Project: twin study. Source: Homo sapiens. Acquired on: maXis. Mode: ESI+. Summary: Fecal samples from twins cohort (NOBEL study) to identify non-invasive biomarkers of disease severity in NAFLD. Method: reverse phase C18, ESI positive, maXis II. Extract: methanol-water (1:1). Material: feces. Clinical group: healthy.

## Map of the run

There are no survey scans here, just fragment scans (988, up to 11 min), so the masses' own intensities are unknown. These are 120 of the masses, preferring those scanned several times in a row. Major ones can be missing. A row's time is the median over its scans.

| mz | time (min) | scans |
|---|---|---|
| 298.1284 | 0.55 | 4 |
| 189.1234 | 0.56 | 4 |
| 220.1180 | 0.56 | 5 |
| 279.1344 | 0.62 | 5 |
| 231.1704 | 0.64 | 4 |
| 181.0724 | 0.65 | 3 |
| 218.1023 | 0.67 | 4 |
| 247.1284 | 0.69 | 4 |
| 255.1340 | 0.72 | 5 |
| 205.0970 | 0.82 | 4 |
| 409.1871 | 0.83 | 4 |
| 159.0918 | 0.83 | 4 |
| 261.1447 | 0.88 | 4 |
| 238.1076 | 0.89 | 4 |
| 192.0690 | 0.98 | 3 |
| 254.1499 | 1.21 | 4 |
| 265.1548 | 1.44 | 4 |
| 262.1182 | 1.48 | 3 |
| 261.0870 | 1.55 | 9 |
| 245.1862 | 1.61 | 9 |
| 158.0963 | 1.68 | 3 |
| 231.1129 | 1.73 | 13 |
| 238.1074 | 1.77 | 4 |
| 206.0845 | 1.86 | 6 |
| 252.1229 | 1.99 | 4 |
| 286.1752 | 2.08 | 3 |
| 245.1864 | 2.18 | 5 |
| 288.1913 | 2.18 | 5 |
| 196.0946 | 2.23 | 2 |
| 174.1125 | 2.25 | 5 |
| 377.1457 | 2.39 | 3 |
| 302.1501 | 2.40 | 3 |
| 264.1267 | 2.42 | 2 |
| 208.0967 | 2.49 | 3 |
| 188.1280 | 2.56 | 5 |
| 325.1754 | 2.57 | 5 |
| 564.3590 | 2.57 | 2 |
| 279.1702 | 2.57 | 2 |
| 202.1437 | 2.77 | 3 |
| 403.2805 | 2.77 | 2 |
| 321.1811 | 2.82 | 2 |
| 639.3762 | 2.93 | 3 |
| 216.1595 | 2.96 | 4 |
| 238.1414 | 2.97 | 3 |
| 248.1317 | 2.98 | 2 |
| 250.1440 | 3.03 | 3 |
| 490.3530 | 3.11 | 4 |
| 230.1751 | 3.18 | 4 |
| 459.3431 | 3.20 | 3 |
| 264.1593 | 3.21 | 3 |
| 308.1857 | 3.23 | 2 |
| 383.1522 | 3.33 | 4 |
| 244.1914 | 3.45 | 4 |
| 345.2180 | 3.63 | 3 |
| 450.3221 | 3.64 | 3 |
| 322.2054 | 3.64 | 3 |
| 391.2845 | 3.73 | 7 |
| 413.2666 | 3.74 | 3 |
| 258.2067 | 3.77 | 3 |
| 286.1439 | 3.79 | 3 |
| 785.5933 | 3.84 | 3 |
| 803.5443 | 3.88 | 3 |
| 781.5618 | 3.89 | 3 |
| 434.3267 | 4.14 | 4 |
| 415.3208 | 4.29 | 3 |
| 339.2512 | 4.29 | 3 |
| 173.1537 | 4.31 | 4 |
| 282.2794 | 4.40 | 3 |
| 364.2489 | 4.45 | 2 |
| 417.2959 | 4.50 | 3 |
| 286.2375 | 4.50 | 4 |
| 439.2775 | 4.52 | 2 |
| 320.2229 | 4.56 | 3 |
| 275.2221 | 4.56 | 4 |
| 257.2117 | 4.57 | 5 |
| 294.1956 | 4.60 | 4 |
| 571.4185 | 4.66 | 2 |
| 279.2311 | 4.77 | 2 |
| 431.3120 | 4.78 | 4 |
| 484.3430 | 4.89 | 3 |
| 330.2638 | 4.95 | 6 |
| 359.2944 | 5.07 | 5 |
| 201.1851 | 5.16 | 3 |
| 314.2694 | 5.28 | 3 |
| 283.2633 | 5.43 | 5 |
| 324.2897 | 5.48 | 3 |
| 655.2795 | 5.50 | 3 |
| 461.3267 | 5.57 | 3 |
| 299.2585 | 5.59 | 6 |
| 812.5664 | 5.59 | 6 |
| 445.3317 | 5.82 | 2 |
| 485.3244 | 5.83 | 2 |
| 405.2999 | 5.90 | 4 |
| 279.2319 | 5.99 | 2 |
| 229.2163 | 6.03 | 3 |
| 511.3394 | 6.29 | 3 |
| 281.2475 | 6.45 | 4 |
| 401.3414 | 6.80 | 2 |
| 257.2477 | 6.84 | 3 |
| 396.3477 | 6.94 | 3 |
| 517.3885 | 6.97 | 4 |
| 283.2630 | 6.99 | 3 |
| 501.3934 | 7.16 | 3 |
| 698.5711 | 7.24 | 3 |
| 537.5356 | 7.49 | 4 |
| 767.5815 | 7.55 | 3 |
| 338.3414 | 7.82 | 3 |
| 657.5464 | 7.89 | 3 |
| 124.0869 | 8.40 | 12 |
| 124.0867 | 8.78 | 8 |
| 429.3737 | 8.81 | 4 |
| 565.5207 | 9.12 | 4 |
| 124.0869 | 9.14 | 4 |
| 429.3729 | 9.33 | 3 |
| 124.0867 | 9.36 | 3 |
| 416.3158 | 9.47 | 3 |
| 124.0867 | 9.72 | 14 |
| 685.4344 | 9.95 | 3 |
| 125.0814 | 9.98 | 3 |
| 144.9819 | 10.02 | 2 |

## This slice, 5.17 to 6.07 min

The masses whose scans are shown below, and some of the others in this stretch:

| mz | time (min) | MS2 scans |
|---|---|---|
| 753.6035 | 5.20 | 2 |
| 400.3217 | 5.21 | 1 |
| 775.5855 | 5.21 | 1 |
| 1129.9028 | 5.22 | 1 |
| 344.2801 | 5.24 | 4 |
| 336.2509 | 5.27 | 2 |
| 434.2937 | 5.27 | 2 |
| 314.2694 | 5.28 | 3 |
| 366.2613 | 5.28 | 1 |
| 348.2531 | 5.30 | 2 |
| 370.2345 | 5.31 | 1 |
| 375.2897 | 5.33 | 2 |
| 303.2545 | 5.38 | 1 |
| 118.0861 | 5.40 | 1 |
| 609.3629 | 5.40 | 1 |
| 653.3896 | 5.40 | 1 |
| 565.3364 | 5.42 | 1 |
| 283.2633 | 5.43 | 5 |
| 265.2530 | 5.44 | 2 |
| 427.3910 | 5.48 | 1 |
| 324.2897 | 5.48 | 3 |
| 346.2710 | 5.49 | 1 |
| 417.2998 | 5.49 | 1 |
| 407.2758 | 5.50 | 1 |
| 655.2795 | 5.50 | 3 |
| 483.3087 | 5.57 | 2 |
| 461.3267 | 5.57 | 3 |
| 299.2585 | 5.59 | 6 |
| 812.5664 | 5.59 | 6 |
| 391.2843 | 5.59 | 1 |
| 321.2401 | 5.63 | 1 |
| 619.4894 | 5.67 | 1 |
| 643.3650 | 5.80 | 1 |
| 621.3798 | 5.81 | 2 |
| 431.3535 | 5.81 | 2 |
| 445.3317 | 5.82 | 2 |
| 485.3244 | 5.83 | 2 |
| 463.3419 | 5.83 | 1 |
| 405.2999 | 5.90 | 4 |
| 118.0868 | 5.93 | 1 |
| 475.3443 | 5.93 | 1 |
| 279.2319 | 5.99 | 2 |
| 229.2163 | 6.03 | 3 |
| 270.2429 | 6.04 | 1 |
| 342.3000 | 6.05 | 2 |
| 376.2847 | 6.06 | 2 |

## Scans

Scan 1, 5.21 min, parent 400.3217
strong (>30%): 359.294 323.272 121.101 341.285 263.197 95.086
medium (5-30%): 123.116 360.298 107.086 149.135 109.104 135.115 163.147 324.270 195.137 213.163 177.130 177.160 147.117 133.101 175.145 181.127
The ion is C26H42NO2+.
Peak assignments:
- m/z 359.294 C24H39O2+
- m/z 341.285 C24H37O+
- m/z 323.272 C24H35+
- m/z 213.163 C16H21+
- m/z 147.117 C11H15+
- m/z 133.101 C10H13+
- m/z 123.116 C9H15+
- m/z 121.101 C9H13+
- m/z 107.086 C8H11+
- m/z 95.086 C7H11+

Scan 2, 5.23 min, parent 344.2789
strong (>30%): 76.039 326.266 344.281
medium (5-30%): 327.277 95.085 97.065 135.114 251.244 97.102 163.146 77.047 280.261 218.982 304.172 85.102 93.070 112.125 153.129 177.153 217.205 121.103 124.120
The ion is C19H38NO4+.
Peak assignments:
- m/z 344.281 C19H38NO4+ (precursor)
- m/z 97.102 C7H13+
- m/z 97.065 C6H9O+
- m/z 95.085 C7H11+
- m/z 93.070 C7H9+
- m/z 85.102 C6H13+
- m/z 76.039 C2H6NO2+

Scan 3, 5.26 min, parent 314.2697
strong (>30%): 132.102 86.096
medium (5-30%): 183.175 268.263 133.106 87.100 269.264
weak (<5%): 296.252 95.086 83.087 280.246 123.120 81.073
Ion C18H36NO3+, likely [M+H]+ of C18H35NO3; structure open.
Peak assignments:
- m/z 268.263 C17H34NO+
- m/z 183.175 C12H23O+
- m/z 132.102 C6H14NO2+
- m/z 95.086 C7H11+
- m/z 86.096 C5H12N+

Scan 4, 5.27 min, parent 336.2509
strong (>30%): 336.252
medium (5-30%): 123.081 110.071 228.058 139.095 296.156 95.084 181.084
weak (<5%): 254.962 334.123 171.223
Appears at about the same time as scan 3, and together they fit one molecule, C18H35NO3, as [M+H]+ there and [M+Na]+ here. So this ion is probably C18H35NNaO3+.
Peak assignments:
- m/z 336.252 C18H35NNaO3+ (precursor)
- m/z 181.084 C8H14NaO3+
- m/z 123.081 C8H11O+
Candidates for C18H35NO3 [M+Na]+, with the chance of each:
- N-palmitoylglycine, CCCCCCCCCCCCCCCC(=O)NCC(=O)O 0.46
- other 0.54

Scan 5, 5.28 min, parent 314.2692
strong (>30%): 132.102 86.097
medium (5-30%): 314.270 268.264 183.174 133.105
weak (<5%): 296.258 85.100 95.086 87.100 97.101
Ion C18H36NO3+, likely [M+H]+ of C18H35NO3; structure open.
Peak assignments:
- m/z 314.270 C18H36NO3+ (precursor)
- m/z 268.264 C17H34NO+
- m/z 183.174 C12H23O+
- m/z 132.102 C6H14NO2+
- m/z 86.097 C5H12N+

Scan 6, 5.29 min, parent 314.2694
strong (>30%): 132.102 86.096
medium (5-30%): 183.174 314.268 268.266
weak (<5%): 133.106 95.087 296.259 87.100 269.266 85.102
Ion C18H36NO3+, likely [M+H]+ of C18H35NO3; structure open. Likely class: Carboxylic acids and derivatives.
Peak assignments:
- m/z 314.268 C18H36NO3+ (precursor)
- m/z 183.174 C12H23O+
- m/z 132.102 C6H14NO2+
- m/z 86.096 C5H12N+

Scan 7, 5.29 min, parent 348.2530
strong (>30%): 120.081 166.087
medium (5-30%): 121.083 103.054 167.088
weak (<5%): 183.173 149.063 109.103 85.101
Putatively N-Dodecanoylphenylalanine (C21H33NO3, [M+H]+): CCCCCCCCCCCC(=O)NC(Cc1ccccc1)C(=O)O Branching and double-bond position are not determined by this spectrum.
Peak assignments:
- m/z 183.173 C12H23O+
- m/z 166.087 C9H12NO2+
- m/z 120.081 C8H10N+
- m/z 103.054 C8H7+
- m/z 85.101 C6H13+

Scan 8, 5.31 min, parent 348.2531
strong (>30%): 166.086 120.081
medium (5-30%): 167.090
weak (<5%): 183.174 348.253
Neutral formula C21H33NO3 ([M+H]+); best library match N-Dodecanoylphenylalanine, SMILES C(CCC)CCCCCCCC(=O)NC(Cc1ccccc1)C(=O)O. Chain isomers are possible.
Peak assignments:
- m/z 348.253 C21H34NO3+ (precursor)
- m/z 183.174 C12H23O+
- m/z 166.086 C9H12NO2+
- m/z 120.081 C8H10N+

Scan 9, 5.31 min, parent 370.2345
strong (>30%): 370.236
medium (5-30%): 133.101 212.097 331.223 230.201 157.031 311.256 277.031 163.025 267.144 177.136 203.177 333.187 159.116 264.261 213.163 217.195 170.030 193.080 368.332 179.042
Comes out with scan 7, and together they fit one molecule, C21H33NO3, as [M+H]+ there and [M+Na]+ here. That would make the ion C21H33NNaO3+.

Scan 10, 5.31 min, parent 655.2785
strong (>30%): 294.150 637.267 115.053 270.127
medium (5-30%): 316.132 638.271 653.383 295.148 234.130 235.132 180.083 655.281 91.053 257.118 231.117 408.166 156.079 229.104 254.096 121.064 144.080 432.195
Level 4: C34H40F2N4O5S | [M+H]+.
Peak assignments:
- m/z 655.281 C34H41F2N4O5S+ (precursor)
- m/z 637.267 C34H39F2N4O4S+
- m/z 144.080 C10H10N+
- m/z 121.064 C8H9O+
- m/z 115.053 C9H7+
- m/z 91.053 C7H7+

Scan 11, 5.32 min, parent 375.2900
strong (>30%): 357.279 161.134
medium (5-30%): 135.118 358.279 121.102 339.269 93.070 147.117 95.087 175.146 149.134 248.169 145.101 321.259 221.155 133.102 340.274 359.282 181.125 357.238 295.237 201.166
The ion is C24H39O3+. Likely class: Steroids and steroid derivatives.
Peak assignments:
- m/z 357.279 C24H37O2+
- m/z 339.269 C24H35O+
- m/z 321.259 C24H33+
- m/z 147.117 C11H15+
- m/z 145.101 C11H13+
- m/z 135.118 C10H15+
- m/z 133.102 C10H13+
- m/z 93.070 C7H9+

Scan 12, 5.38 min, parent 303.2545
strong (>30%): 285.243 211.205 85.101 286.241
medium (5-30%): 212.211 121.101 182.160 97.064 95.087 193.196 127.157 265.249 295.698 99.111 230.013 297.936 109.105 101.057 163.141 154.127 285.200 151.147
Losses from the precursor: H2O to 285.243. By mass alone: 85.101 C6H13+.

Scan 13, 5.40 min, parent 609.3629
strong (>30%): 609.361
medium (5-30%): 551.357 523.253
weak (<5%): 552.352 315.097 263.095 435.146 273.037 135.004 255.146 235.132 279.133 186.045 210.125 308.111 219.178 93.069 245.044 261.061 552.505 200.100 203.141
Best ion formula, uncertain: C31H54NaO10+. This scan alone may not settle the call.

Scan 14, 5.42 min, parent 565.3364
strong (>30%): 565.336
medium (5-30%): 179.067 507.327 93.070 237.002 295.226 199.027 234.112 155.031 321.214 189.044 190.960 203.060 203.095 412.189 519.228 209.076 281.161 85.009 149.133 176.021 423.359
By mass alone: 149.133 C11H17+, 93.070 C7H9+.

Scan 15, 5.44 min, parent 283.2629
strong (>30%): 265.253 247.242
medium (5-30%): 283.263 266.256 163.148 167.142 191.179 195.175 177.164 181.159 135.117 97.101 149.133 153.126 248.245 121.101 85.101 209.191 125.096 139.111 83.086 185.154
The ion is C18H35O2+.
Peak assignments:
- m/z 283.263 C18H35O2+ (precursor)
- m/z 265.253 C18H33O+
- m/z 247.242 C18H31+
- m/z 209.191 C14H25O+
- m/z 195.175 C13H23O+
- m/z 185.154 C11H21O2+
- m/z 181.159 C12H21O+
- m/z 167.142 C11H19O+
- m/z 149.133 C11H17+
- m/z 139.111 C9H15O+
- m/z 135.117 C10H15+
- m/z 125.096 C8H13O+
- m/z 121.101 C9H13+
- m/z 97.101 C7H13+
- m/z 85.101 C6H13+
- m/z 83.086 C6H11+

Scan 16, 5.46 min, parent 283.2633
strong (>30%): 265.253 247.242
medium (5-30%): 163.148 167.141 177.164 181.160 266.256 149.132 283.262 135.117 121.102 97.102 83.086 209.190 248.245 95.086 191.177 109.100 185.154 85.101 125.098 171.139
The ion is C18H35O2+.
Peak assignments:
- m/z 283.262 C18H35O2+ (precursor)
- m/z 265.253 C18H33O+
- m/z 247.242 C18H31+
- m/z 209.190 C14H25O+
- m/z 185.154 C11H21O2+
- m/z 171.139 C10H19O2+
- m/z 149.132 C11H17+
- m/z 135.117 C10H15+
- m/z 121.102 C9H13+
- m/z 109.100 C8H13+
- m/z 97.102 C7H13+
- m/z 95.086 C7H11+
- m/z 85.101 C6H13+
- m/z 83.086 C6H11+

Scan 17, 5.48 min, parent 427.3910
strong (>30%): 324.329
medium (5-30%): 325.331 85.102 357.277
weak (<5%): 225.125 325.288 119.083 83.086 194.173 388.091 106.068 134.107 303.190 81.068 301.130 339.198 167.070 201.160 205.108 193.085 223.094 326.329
Best ion formula, uncertain: C25H51N2O3+. This scan alone may not settle the call.

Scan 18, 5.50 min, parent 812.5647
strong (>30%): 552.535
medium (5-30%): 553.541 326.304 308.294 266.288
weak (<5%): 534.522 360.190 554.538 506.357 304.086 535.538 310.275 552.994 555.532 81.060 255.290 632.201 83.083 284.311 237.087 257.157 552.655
Ion C41H83NO12P+, likely [M+H]+ of C41H82NO12P; structure open.
Peak assignments:
- m/z 552.535 C35H70NO3+
- m/z 534.522 C35H68NO2+
- m/z 326.304 C20H40NO2+
- m/z 308.294 C20H38NO+

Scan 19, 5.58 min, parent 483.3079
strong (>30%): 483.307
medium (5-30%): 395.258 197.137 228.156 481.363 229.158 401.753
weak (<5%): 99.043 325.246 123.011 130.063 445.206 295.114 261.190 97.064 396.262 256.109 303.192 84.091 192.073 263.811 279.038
Best ion formula, uncertain: C28H44NaO5+. Another ion of the same compound would help confirm this.

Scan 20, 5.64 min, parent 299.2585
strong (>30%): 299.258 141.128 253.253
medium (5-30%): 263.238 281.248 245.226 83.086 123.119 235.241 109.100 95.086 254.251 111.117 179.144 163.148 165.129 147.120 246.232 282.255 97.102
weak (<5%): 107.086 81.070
The ion is C18H35O3+.
Peak assignments:
- m/z 299.258 C18H35O3+ (precursor)
- m/z 281.248 C18H33O2+
- m/z 263.238 C18H31O+
- m/z 253.253 C17H33O+
- m/z 245.226 C18H29+
- m/z 163.148 C12H19+
- m/z 141.128 C9H17O+
- m/z 111.117 C8H15+
- m/z 107.086 C8H11+
- m/z 97.102 C7H13+
- m/z 95.086 C7H11+
- m/z 83.086 C6H11+
- m/z 81.070 C6H9+

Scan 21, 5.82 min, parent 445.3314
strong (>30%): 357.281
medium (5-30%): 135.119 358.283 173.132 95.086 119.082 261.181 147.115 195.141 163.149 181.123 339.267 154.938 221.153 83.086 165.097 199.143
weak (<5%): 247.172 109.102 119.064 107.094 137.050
Best ion formula, uncertain: C28H45O4+. Another ion of the same compound would help confirm this.

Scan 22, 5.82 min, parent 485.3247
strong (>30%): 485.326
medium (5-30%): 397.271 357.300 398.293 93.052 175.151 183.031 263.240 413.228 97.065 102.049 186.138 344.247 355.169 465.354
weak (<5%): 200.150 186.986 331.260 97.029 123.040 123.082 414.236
Best ion formula, uncertain: C28H46NaO5+. Another ion of the same compound would help confirm this.

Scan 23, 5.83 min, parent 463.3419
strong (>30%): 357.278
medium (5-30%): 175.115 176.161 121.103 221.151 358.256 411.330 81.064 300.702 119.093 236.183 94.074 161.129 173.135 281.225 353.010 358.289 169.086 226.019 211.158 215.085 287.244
The ion is C28H47O5+.
Peak assignments:
- m/z 357.278 C24H37O2+
- m/z 169.086 C9H13O3+
Candidates for C28H46O5 [M+H]+, with the chance of each:
- Hippuristanol, CC1CC2(OC3CC4C5CCC6CC(O)CCC6(C)C5C(O)CC4(C)C3C2(C)O)OC1(C)C 0.08
- CC(C)C(=O)OC1CCC2(C)C(CCC3C2CC(O)C2(C)C(C(C)CCC(=O)O)CCC32)C1 0.04
- other 0.88

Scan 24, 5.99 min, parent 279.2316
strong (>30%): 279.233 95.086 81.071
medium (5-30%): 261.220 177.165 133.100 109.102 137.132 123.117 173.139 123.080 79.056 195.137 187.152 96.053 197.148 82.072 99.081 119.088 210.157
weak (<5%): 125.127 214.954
The ion is C18H31O2+.
Peak assignments:
- m/z 279.233 C18H31O2+ (precursor)
- m/z 137.132 C10H17+
- m/z 133.100 C10H13+
- m/z 123.117 C9H15+
- m/z 123.080 C8H11O+
- m/z 109.102 C8H13+
- m/z 99.081 C6H11O+
- m/z 95.086 C7H11+
- m/z 81.071 C6H9+

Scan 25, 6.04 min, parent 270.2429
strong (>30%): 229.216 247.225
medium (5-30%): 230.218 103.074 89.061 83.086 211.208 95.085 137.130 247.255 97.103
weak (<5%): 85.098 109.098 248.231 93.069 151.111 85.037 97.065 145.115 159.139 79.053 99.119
Best ion formula, uncertain: C16H32NO2+. Another ion of the same compound would help confirm this.

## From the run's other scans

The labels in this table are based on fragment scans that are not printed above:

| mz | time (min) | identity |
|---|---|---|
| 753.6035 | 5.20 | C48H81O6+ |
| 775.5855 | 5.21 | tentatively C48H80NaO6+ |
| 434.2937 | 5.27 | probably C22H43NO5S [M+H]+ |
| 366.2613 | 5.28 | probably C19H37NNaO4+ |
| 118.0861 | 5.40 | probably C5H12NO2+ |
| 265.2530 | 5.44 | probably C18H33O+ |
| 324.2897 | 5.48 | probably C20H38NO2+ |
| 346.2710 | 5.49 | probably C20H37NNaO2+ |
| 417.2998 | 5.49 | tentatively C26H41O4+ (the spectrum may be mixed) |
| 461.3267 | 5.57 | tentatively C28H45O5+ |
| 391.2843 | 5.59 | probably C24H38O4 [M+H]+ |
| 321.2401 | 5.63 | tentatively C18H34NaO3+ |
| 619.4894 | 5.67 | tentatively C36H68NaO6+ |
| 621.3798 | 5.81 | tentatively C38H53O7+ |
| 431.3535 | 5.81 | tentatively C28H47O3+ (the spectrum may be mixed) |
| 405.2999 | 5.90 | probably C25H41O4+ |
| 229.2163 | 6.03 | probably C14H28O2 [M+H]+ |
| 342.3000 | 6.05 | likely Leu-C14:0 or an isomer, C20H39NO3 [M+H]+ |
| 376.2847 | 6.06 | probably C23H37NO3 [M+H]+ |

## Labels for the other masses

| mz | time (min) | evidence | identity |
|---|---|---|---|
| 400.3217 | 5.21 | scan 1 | C26H42NO2+ |
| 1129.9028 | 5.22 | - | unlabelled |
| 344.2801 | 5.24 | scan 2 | C19H38NO4+ |
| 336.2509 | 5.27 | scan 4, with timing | probably [M+Na]+ of the molecule that gives 314.2694 (C18H35NO3) |
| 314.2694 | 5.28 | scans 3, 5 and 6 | probably C18H35NO3 [M+H]+ |
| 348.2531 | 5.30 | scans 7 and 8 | putatively N-Dodecanoylphenylalanine or an isomer, C21H33NO3 [M+H]+ |
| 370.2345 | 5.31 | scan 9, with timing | probably [M+Na]+ of the molecule that gives 348.2531 (putatively N-Dodecanoylphenylalanine or an isomer) |
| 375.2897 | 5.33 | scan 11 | C24H39O3+ |
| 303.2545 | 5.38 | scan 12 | unlabelled |
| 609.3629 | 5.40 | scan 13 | tentatively C31H54NaO10+ |
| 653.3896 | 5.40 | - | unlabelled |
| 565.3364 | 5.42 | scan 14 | unlabelled |
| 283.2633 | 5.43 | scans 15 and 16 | C18H35O2+ |
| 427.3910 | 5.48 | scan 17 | tentatively C25H51N2O3+ |
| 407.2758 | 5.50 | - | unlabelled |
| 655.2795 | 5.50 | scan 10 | probably C34H40F2N4O5S [M+H]+ |
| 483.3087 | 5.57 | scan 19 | tentatively C28H44NaO5+ |
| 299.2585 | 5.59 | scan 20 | C18H35O3+ |
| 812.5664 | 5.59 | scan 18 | probably C41H82NO12P [M+H]+ |
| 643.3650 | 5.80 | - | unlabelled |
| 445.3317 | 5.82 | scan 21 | tentatively C28H45O4+ |
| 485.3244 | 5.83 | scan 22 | tentatively C28H46NaO5+ |
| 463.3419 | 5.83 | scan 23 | C28H47O5+ |
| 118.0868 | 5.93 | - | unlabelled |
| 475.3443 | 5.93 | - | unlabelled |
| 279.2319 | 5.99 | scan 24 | C18H31O2+ |
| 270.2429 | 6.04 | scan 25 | tentatively C16H32NO2+ |

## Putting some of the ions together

- At 5.28 min, 2 masses probably come from one molecule, C18H35NO3: 314.2694 [M+H]+ and 336.2509 [M+Na]+.
- At 5.30 min, 2 masses probably come from one molecule, putatively N-Dodecanoylphenylalanine or an isomer (C21H33NO3): 348.2531 [M+H]+ and 370.2345 [M+Na]+.